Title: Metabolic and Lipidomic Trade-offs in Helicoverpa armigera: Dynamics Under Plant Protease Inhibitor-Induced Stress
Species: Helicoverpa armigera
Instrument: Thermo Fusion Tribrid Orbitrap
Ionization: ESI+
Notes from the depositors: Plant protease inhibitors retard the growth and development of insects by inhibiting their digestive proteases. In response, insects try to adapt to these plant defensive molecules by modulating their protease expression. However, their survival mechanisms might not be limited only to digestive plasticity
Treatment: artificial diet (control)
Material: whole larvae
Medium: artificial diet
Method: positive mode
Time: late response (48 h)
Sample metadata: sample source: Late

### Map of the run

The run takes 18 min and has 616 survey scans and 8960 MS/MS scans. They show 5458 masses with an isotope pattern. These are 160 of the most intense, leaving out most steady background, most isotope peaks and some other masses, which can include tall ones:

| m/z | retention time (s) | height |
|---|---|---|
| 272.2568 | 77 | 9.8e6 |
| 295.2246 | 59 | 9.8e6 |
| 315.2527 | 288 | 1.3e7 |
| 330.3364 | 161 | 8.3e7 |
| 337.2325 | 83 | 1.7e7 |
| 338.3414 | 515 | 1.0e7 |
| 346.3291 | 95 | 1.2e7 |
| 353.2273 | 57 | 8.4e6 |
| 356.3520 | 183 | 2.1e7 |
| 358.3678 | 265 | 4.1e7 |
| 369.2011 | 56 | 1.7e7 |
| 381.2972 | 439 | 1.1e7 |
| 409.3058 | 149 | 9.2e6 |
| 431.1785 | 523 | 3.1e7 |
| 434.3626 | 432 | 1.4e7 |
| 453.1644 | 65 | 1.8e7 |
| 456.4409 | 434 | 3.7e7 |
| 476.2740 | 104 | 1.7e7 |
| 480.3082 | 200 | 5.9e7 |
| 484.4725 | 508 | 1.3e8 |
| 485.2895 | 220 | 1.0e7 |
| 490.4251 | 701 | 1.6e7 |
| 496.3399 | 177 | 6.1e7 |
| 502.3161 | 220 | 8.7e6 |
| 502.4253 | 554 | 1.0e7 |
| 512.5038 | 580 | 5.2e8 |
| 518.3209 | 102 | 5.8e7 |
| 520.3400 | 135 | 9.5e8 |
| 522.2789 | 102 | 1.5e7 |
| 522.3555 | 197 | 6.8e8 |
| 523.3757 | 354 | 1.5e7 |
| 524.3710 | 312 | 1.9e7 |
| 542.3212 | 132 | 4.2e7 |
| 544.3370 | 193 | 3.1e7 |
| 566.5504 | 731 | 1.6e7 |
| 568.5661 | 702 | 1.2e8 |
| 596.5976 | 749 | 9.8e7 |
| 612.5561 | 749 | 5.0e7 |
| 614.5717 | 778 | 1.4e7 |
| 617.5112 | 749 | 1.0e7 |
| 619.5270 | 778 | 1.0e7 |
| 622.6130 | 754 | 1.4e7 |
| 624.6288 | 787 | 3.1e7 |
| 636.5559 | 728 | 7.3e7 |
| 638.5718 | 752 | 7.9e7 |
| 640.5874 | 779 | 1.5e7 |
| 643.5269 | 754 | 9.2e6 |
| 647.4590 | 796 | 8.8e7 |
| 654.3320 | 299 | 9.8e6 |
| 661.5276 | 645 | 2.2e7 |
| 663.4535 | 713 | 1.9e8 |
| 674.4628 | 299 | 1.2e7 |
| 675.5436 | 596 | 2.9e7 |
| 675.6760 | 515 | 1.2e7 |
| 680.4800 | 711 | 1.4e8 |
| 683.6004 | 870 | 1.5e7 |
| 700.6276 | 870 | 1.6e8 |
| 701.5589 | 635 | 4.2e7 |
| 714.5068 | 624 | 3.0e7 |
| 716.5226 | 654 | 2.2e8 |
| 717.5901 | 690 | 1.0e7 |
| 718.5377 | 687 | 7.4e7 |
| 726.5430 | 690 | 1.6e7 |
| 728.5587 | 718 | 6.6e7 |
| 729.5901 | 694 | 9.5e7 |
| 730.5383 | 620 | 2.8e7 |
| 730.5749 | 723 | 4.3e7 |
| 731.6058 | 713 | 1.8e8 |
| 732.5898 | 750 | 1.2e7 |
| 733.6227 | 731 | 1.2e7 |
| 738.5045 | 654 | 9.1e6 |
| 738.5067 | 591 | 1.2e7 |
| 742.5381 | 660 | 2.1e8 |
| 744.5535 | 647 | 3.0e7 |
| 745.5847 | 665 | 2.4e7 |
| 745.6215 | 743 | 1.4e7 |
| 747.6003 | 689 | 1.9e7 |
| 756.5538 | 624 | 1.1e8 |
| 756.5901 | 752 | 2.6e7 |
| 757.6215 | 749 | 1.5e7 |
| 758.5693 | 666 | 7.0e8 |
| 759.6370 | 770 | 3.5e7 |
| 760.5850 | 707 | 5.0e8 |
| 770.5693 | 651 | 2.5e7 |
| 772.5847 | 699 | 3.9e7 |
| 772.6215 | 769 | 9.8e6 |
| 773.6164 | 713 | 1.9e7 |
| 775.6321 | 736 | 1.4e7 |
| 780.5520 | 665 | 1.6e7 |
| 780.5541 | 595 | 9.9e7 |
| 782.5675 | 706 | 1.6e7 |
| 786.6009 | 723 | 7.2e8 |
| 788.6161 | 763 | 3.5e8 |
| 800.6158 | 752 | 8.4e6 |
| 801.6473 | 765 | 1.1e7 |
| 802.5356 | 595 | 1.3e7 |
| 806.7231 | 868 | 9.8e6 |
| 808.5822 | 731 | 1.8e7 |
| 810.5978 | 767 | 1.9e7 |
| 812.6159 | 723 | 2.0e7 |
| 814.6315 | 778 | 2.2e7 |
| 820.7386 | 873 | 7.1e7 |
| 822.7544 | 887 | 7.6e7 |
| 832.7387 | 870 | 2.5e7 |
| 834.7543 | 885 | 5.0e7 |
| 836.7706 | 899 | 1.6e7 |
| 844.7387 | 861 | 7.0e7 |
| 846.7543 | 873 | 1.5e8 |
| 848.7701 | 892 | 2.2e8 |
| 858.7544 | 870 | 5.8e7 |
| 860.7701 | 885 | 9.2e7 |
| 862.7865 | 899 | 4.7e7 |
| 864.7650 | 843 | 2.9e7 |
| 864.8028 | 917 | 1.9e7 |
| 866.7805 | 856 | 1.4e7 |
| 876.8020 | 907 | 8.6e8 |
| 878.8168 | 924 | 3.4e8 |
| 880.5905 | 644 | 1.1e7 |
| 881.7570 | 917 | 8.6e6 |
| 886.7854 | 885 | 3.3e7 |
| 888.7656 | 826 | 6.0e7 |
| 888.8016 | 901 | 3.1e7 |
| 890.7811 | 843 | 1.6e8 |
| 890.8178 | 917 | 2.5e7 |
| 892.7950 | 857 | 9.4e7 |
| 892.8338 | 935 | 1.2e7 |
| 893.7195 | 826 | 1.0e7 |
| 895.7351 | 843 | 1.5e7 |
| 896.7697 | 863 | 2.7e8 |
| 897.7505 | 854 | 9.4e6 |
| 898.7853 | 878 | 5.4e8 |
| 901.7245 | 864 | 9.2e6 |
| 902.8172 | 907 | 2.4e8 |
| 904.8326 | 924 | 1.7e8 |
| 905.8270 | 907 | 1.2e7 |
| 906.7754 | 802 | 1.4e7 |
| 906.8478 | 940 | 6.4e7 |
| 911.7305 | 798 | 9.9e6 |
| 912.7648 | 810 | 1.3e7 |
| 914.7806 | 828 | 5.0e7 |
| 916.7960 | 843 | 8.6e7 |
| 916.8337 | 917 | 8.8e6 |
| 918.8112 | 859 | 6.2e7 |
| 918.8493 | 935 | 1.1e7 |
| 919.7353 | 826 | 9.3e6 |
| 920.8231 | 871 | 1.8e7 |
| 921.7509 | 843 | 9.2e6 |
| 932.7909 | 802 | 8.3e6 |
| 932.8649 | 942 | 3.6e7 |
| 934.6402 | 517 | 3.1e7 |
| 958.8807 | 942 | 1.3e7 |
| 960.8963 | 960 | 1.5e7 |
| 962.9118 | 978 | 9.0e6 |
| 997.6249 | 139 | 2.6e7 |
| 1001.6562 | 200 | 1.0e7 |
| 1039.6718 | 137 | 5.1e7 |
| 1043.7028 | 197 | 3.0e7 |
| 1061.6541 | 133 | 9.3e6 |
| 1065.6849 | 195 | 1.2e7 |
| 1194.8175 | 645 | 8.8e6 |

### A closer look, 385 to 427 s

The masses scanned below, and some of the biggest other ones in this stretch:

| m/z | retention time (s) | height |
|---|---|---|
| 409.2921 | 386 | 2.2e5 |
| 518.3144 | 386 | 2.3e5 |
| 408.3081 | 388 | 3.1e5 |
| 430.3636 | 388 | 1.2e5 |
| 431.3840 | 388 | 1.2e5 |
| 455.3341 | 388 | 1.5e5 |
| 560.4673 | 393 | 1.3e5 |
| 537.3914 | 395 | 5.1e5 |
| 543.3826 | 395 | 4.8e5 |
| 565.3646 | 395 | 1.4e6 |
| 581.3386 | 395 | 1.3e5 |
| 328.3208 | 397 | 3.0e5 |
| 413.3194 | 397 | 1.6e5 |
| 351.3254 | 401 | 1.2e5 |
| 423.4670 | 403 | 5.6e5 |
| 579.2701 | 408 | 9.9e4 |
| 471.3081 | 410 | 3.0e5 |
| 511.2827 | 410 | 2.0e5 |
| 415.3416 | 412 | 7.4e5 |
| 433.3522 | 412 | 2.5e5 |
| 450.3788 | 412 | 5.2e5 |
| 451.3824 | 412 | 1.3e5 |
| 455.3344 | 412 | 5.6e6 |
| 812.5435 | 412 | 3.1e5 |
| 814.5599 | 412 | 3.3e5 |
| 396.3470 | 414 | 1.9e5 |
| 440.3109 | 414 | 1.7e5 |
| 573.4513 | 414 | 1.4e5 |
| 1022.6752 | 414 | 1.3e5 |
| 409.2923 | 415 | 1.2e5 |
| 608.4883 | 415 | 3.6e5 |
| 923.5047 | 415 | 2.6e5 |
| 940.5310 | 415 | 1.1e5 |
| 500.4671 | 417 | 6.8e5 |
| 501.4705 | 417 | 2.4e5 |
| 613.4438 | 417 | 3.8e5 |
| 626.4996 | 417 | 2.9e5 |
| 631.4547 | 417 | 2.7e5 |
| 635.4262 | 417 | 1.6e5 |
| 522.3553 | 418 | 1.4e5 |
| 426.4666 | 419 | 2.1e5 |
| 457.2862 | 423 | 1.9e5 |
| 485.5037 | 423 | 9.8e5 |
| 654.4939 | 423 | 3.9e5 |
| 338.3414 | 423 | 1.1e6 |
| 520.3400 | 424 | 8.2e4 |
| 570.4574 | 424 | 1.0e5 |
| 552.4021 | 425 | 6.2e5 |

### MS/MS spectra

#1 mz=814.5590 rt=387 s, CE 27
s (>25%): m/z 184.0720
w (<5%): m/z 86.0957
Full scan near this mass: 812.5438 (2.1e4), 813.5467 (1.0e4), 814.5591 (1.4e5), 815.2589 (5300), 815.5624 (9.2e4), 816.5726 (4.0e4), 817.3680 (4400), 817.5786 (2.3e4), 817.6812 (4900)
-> Ion formula C44H81NO10P+; adduct and structure open.
Possible structures (probability): p-isopgf2-pc, CCCCCCCCCCCCCCCC(=O)OCC(COP(=O)([O-])OCC[N+](C)(C)C)OC(=O)CCCC=CCC1C(O)CC(O)C1C=CC(O)CCCCC as [M+H-H2O]+, p=16%; CCCCCCCCCCCCCCC=COCC(COP(=O)([O-])OCC[N+](C)(C)C)OC(=O)CCCC=CCC1C(O)CC(=O)C1C=CC(O)CCCCC as [M+H]+, p=6%; CCC=CCC(O)C=CC1C2CC(OO2)C1CC=CCCCC(=O)OC(COCCCCCCCCCCCCCCCC)COP(=O)([O-])OCC[N+](C)(C)C as [M+H]+, p=5%; not listed, p=73%
Annotated peaks: m/z 184.0720 C5H15NO4P+

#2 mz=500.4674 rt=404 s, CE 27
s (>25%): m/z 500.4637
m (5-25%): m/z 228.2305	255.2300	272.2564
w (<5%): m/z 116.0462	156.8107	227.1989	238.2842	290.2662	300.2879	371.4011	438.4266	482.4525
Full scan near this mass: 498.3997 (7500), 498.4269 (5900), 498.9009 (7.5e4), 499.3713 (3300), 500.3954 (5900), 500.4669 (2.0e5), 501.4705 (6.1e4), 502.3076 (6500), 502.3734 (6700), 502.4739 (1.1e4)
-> Ion formula probably C30H62NO4+.
Annotated peaks: m/z 500.4637 precursor; m/z 482.4525 C30H60NO3+ (loss of H2O); m/z 438.4266 C28H56NO2+ (loss of C2H6O2); m/z 300.2879 C18H38NO2+; m/z 290.2662 C16H36NO3+; m/z 272.2564 C16H34NO2+; m/z 255.2300 C16H31O2+; m/z 228.2305 C14H30NO+; m/z 227.1989 C14H27O2+

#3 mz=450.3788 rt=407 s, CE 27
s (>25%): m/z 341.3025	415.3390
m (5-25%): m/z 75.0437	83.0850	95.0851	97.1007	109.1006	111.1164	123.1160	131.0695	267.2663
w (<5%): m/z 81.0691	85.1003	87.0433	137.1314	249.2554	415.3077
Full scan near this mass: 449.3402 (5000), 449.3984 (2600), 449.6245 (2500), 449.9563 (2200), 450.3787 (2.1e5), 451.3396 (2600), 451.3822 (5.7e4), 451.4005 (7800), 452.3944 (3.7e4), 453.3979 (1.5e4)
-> Likely formula C24H48O6 ([M+NH4]+, ion C24H52NO6+).
Possible structures for C24H48O6 [M+NH4]+ (probability): 3-(2,3-Dihydroxypropoxy)-2-hydroxypropyl stearate, CCCCCCCCCCCCCCCCCC(=O)OCC(O)COCC(O)CO, p=49%; CCCCCCCCCCCCCCCCCC(=O)OC(CO)COCC(O)CO, p=9%; CC(C)CCCCCCCCCCCCCCC(=O)OCC(O)COCC(O)CO, p=7%; [2-(2,3-dihydroxypropoxy)-3-hydroxypropyl] octadecanoate, CCCCCCCCCCCCCCCCCC(=O)OCC(CO)OCC(O)CO, p=4%; not listed, p=31%
Annotated peaks: m/z 415.3390 C24H47O5+ (loss of H2O + NH3); m/z 341.3025 C21H41O3+; m/z 131.0695 C6H11O3+; m/z 123.1160 C9H15+; m/z 111.1164 C8H15+; m/z 109.1006 C8H13+; m/z 97.1007 C7H13+; m/z 95.0851 C7H11+; m/z 83.0850 C6H11+; m/z 81.0691 C6H9+; m/z 75.0437 C3H7O2+

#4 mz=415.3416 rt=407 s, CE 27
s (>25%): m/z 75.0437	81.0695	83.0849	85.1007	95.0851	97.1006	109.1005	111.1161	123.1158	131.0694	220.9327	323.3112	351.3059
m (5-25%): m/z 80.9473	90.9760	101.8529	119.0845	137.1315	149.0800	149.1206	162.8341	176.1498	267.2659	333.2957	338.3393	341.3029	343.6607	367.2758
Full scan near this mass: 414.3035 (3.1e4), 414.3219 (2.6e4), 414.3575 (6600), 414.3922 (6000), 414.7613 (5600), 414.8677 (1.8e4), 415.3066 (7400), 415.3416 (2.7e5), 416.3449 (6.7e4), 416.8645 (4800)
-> Elutes with scan 3, and together they fit one molecule, C24H48O6, as [M+NH4]+ there and [M+H-H2O]+ here. So this ion is probably C24H47O5+.
Annotated peaks: m/z 341.3029 C21H41O3+ (loss of C3H6O2); m/z 267.2659 C18H35O+; m/z 149.0800 C6H13O4+; m/z 137.1315 C10H17+; m/z 131.0694 C6H11O3+; m/z 123.1158 C9H15+; m/z 119.0845 C9H11+; m/z 111.1161 C8H15+; m/z 109.1005 C8H13+; m/z 97.1006 C7H13+; m/z 95.0851 C7H11+; m/z 85.1007 C6H13+; m/z 83.0849 C6H11+; m/z 81.0695 C6H9+; m/z 75.0437 C3H7O2+

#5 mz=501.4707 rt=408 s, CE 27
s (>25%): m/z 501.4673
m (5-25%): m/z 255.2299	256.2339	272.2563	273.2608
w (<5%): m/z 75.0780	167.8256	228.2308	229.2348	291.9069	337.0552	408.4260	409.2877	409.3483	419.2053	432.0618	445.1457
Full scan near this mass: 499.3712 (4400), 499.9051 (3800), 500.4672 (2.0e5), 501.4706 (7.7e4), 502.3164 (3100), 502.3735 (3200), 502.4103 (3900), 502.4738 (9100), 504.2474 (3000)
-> Ion formula probably C30H62NO4+. What was isolated is the M+1 isotope of that ion.

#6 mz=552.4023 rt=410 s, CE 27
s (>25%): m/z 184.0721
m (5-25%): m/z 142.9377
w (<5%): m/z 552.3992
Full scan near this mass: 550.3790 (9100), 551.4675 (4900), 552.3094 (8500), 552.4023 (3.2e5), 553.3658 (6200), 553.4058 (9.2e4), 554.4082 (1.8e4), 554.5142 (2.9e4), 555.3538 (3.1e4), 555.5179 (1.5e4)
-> Probably LPC 20:0 or its isomer PC O-20:0, C28H58NO7P, as [M+H]+.
Annotated peaks: m/z 552.3992 precursor; m/z 184.0721 C5H15NO4P+

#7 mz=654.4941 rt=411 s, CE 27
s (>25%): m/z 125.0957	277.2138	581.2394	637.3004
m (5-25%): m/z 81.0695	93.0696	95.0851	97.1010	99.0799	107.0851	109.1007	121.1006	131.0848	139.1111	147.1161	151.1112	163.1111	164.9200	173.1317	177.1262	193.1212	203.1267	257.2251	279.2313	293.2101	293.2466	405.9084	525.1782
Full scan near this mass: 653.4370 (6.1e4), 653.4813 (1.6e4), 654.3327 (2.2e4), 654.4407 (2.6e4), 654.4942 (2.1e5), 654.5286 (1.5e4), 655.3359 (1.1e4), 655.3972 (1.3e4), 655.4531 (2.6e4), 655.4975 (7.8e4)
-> Low-mass fragments fit 173.1317 C13H17+, 163.1111 C11H15O+, 151.1112 C10H15O+, 147.1161 C11H15+, 139.1111 C9H15O+, 131.0848 C10H11+, 125.0957 C8H13O+, 121.1006 C9H13+, 109.1007 C8H13+, 107.0851 C8H11+, 99.0799 C6H11O+, 97.1010 C7H13+, 95.0851 C7H11+, 93.0696 C7H9+, 81.0695 C6H9+.

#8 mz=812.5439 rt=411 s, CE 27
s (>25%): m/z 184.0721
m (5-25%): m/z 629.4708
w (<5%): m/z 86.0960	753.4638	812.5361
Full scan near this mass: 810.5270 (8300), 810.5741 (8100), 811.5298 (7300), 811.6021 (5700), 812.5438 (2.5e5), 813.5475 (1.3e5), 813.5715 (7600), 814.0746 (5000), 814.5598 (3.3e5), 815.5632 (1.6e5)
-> Ion formula C44H79NO10P+; adduct and structure open.
Annotated peaks: m/z 812.5361 precursor; m/z 629.4708 C32H70O9P+; m/z 184.0721 C5H15NO4P+

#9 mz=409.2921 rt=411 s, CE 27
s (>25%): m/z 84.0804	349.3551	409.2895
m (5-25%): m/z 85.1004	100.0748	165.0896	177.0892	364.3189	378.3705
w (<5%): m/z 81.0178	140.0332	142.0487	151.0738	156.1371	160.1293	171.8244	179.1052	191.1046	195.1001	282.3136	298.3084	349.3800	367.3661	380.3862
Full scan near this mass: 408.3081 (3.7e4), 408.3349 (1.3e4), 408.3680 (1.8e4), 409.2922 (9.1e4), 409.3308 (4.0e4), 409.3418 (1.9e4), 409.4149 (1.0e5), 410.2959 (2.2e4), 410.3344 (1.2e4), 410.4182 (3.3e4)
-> Low-mass fragments fit 85.1004 C6H13+, 84.0804 C5H10N+. Often a marker: 84.0804 (lysine or pipecolate immonium); isomers are possible. The spectrum may be mixed.

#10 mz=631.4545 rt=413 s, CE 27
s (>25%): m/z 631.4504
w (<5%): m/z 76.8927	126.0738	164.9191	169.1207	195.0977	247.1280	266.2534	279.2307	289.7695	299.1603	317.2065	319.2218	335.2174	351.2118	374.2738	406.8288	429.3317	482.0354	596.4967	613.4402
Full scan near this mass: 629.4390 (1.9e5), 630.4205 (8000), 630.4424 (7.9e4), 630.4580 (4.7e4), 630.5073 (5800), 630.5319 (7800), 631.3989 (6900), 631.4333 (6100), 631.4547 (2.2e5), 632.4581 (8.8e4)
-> Precursor loses H2O to 613.4402.

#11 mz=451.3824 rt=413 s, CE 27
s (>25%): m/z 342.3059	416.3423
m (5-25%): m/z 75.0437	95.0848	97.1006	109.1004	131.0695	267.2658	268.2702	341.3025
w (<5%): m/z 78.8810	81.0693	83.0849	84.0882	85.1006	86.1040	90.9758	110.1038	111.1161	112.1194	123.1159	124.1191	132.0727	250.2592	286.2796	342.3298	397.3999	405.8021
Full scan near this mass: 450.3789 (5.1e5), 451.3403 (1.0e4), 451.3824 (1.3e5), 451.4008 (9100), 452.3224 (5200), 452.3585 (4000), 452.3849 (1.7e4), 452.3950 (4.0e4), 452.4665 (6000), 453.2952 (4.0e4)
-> Ion formula C24H52NO6+; adduct and structure open. What was isolated is the M+1 isotope of that ion.

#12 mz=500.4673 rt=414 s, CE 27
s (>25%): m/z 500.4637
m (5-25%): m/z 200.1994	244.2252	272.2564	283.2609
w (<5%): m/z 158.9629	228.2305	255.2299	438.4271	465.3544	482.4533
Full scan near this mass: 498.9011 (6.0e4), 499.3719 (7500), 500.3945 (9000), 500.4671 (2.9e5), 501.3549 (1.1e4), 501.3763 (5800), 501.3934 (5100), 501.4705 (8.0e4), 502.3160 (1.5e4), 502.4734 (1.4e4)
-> Likely formula C30H61NO4 ([M+H]+, ion C30H62NO4+).
Possible structures for C30H61NO4 [M+H]+ (probability): CCCCCCCCCCCCCCCC(=O)OCCN(CCCCCCCC)CCOCCO (in silico), p=20%; not listed, p=80%
Annotated peaks: m/z 500.4637 precursor; m/z 482.4533 C30H60NO3+ (loss of H2O); m/z 438.4271 C28H56NO2+ (loss of C2H6O2); m/z 283.2609 C18H35O2+; m/z 272.2564 C16H34NO2+; m/z 255.2299 C16H31O2+; m/z 244.2252 C14H30NO2+; m/z 228.2305 C14H30NO+; m/z 200.1994 C12H26NO+

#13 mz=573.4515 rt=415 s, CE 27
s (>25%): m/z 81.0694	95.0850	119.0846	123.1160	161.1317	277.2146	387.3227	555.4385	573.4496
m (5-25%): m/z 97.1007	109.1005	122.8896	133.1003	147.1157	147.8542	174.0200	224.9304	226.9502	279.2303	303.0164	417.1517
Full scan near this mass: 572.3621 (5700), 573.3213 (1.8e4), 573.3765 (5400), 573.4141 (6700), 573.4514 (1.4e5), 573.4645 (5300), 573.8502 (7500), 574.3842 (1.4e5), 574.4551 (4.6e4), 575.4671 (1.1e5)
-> Ion formula probably C36H61O5+.
Annotated peaks: m/z 573.4496 precursor; m/z 555.4385 C36H59O4+ (loss of H2O); m/z 387.3227 C26H43O2+; m/z 279.2303 C18H31O2+; m/z 277.2146 C18H29O2+; m/z 161.1317 C12H17+; m/z 147.1157 C11H15+; m/z 133.1003 C10H13+; m/z 123.1160 C9H15+; m/z 119.0846 C9H11+; m/z 109.1005 C8H13+; m/z 97.1007 C7H13+; m/z 95.0850 C7H11+; m/z 81.0694 C6H9+

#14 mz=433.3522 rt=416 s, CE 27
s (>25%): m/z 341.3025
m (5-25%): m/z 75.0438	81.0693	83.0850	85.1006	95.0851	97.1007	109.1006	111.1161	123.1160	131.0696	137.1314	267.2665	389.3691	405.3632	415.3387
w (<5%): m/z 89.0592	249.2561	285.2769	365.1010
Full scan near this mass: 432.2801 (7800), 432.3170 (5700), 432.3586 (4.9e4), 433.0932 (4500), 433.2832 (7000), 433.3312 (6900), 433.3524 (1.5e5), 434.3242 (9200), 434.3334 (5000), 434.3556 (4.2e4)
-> Elutes with scan 3, and the two masses fit one molecule, C24H48O6, as [M+NH4]+ there and [M+H]+ here. Tentatively 3-(2,3-Dihydroxypropoxy)-2-hydroxypropyl stearate, CCCCCCCCCCCCCCCCCC(=O)OCC(O)COCC(O)CO or a related isomer (C24H48O6, [M+H]+). Class: Glycerolipids.
Annotated peaks: m/z 415.3387 C24H47O5+ (loss of H2O); m/z 341.3025 C21H41O3+ (loss of C3H8O3); m/z 267.2665 C18H35O+; m/z 137.1314 C10H17+; m/z 131.0696 C6H11O3+; m/z 123.1160 C9H15+; m/z 111.1161 C8H15+; m/z 109.1006 C8H13+; m/z 97.1007 C7H13+; m/z 95.0851 C7H11+; m/z 85.1006 C6H13+; m/z 83.0850 C6H11+; m/z 81.0693 C6H9+; m/z 75.0438 C3H7O2+

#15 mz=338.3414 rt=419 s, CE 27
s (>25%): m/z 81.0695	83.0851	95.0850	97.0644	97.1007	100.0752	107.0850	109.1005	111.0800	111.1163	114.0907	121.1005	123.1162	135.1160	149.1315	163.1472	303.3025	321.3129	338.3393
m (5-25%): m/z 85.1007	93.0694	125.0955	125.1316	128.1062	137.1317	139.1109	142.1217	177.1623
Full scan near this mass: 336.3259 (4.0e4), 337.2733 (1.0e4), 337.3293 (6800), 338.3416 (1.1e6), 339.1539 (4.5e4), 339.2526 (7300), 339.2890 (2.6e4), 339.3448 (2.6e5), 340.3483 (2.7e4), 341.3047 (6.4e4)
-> Ion formula C22H44NO+; adduct and structure open. May be an in-source fragment.
Annotated peaks: m/z 338.3393 precursor; m/z 321.3129 C22H41O+ (loss of NH3); m/z 303.3025 C22H39+ (loss of H2O + NH3); m/z 177.1623 C13H21+; m/z 163.1472 C12H19+; m/z 149.1315 C11H17+; m/z 142.1217 C8H16NO+; m/z 139.1109 C9H15O+; m/z 137.1317 C10H17+; m/z 135.1160 C10H15+; m/z 128.1062 C7H14NO+; m/z 125.1316 C9H17+; m/z 125.0955 C8H13O+; m/z 123.1162 C9H15+; m/z 121.1005 C9H13+; m/z 114.0907 C6H12NO+; m/z 111.1163 C8H15+; m/z 111.0800 C7H11O+; m/z 109.1005 C8H13+; m/z 107.0850 C8H11+; m/z 100.0752 C5H10NO+; m/z 97.1007 C7H13+; m/z 97.0644 C6H9O+; m/z 95.0850 C7H11+; m/z 93.0694 C7H9+; m/z 85.1007 C6H13+; m/z 83.0851 C6H11+; m/z 81.0695 C6H9+

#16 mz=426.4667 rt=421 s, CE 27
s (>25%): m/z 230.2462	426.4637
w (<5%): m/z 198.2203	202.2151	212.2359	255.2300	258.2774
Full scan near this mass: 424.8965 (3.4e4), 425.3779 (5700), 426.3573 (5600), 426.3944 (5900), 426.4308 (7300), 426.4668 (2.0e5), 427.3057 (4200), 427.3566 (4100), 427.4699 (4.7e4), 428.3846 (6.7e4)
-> Ion formula C28H60NO+; adduct and structure open.
Annotated peaks: m/z 426.4637 precursor; m/z 258.2774 C16H36NO+; m/z 230.2462 C14H32NO+; m/z 212.2359 C14H30N+

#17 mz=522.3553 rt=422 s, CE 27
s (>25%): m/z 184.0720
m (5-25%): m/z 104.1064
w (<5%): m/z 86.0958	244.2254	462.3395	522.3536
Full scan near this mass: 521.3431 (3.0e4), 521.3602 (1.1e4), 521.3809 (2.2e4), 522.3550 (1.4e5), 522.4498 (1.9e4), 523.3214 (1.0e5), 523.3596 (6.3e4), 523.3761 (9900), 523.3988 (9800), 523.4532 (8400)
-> Lipid: LPC 18:1 (C26H52NO7P, [M+H]+).
Annotated peaks: m/z 522.3536 precursor; m/z 184.0720 C5H15NO4P+; m/z 104.1064 C5H14NO+

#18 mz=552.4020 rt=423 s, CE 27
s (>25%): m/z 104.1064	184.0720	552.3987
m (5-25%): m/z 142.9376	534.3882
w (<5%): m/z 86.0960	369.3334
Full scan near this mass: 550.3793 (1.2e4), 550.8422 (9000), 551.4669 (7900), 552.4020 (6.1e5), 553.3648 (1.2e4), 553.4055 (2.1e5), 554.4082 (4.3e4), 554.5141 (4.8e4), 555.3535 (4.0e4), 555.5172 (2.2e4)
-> Fragments are those of a lysophosphatidylcholine. Mass fits LPC 20:0, C28H58NO7P, as [M+H]+.
Annotated peaks: m/z 552.3987 precursor; m/z 534.3882 C28H57NO6P+ (loss of H2O); m/z 184.0720 C5H15NO4P+; m/z 104.1064 C5H14NO+

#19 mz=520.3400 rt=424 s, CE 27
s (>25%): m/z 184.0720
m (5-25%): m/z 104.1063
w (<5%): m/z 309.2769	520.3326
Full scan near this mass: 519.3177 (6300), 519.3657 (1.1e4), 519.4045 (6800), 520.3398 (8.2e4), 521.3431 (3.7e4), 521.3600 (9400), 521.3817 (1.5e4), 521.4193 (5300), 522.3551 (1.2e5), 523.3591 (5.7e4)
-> Level 3: LPC 18:2 | C26H50NO7P | [M+H]+.
Annotated peaks: m/z 520.3326 precursor; m/z 184.0720 C5H15NO4P+; m/z 104.1063 C5H14NO+

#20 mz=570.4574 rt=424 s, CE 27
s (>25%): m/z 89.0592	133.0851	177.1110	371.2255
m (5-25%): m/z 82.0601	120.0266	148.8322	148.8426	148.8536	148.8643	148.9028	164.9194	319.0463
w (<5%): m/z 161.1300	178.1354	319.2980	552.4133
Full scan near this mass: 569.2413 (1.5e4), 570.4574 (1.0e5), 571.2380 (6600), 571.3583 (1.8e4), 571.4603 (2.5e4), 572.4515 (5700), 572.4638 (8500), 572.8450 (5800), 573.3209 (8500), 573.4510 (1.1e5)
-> Ion formula probably C29H64NO9+. This spectrum alone may not be enough to confirm it.
Annotated peaks: m/z 371.2255 C16H35O9+; m/z 177.1110 C8H17O4+; m/z 133.0851 C6H13O3+; m/z 89.0592 C4H9O2+

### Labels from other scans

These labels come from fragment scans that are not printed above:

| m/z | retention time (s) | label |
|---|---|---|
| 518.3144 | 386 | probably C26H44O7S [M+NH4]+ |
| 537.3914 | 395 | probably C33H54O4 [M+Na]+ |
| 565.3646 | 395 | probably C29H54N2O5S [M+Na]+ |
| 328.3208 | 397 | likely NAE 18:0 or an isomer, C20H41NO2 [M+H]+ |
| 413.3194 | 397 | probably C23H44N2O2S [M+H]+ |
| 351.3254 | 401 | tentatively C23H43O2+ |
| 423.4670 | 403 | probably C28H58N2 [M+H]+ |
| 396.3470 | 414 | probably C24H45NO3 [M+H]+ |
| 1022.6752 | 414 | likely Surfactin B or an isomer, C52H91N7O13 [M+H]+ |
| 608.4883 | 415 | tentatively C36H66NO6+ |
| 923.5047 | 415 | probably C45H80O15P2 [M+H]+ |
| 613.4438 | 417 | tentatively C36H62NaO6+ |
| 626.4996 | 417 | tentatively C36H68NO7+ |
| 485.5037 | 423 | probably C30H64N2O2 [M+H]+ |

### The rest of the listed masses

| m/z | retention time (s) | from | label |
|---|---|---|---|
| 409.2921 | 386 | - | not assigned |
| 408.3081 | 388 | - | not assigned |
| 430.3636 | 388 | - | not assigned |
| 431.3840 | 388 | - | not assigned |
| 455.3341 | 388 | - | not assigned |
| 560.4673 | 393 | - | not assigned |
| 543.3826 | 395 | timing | probably [M+H]+ of the molecule that gives 565.3646 (C29H54N2O5S) |
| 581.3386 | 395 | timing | probably [M+K]+ of the molecule that gives 565.3646 (C29H54N2O5S) |
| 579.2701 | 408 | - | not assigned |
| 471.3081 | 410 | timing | probably [M+K]+ of the molecule that gives 433.3522 (C24H48O6), usually a lab contaminant |
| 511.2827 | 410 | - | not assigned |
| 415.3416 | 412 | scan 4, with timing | probably [M+H-H2O]+ of the molecule that gives 433.3522 (C24H48O6), usually a lab contaminant |
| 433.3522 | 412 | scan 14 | tentatively 3-(2,3-Dihydroxypropoxy)-2-hydroxypropyl stearate or an isomer, C24H48O6 [M+H]+, usually a lab contaminant |
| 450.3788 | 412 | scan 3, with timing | probably [M+NH4]+ of the molecule that gives 433.3522 (C24H48O6), usually a lab contaminant |
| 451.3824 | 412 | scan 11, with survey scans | probably an isotope peak of 450.3788 |
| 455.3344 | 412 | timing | probably [M+Na]+ of the molecule that gives 433.3522 (C24H48O6), usually a lab contaminant |
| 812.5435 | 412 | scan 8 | C44H79NO10P+ |
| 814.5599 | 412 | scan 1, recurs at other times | C44H81NO10P+ (perhaps background, or a peak's tail) |
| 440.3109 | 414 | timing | probably [M+2Na-H]+ of the molecule that gives 396.3470 (C24H45NO3) |
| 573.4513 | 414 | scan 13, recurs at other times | tentatively C36H61O5+ (perhaps background, or a peak's tail) |
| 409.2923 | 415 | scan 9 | not assigned |
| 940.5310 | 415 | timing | probably [M+NH4]+ of the molecule that gives 923.5047 (C45H80O15P2) |
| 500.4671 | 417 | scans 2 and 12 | probably C30H61NO4 [M+H]+ |
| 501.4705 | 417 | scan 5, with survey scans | probably an isotope peak of 500.4671 |
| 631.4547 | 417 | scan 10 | not assigned |
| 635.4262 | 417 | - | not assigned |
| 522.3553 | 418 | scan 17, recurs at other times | LPC 18:1, C26H52NO7P [M+H]+ (perhaps background, or a peak's tail) |
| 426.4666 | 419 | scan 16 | C28H60NO+ |
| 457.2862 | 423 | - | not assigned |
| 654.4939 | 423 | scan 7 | not assigned |
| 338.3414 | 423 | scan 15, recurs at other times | C22H44NO+ (perhaps background, or a peak's tail) |
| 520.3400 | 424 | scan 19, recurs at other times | LPC 18:2, C26H50NO7P [M+H]+ (perhaps background, or a peak's tail) |
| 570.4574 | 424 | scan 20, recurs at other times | tentatively C29H64NO9+ (perhaps background, or a peak's tail) |
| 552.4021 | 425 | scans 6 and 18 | likely LPC 20:0 or its isomer PC O-20:0, C28H58NO7P [M+H]+, often an added standard |

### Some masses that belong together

- At 395 s, 3 masses probably come from one molecule, C29H54N2O5S: 565.3646 [M+Na]+, 543.3826 [M+H]+ and 581.3386 [M+K]+.
- At 412 s, 5 masses probably come from one molecule, tentatively 3-(2,3-Dihydroxypropoxy)-2-hydroxypropyl stearate or an isomer (C24H48O6), usually a lab contaminant: 433.3522 [M+H]+, 455.3344 [M+Na]+, 450.3788 [M+NH4]+, 471.3081 [M+K]+ and 415.3416 [M+H-H2O]+.
- At 414 s, 2 masses probably come from one molecule, C24H45NO3: 396.3470 [M+H]+ and 440.3109 [M+2Na-H]+.
- At 415 s, 2 masses probably come from one molecule, C45H80O15P2: 923.5047 [M+H]+ and 940.5310 [M+NH4]+.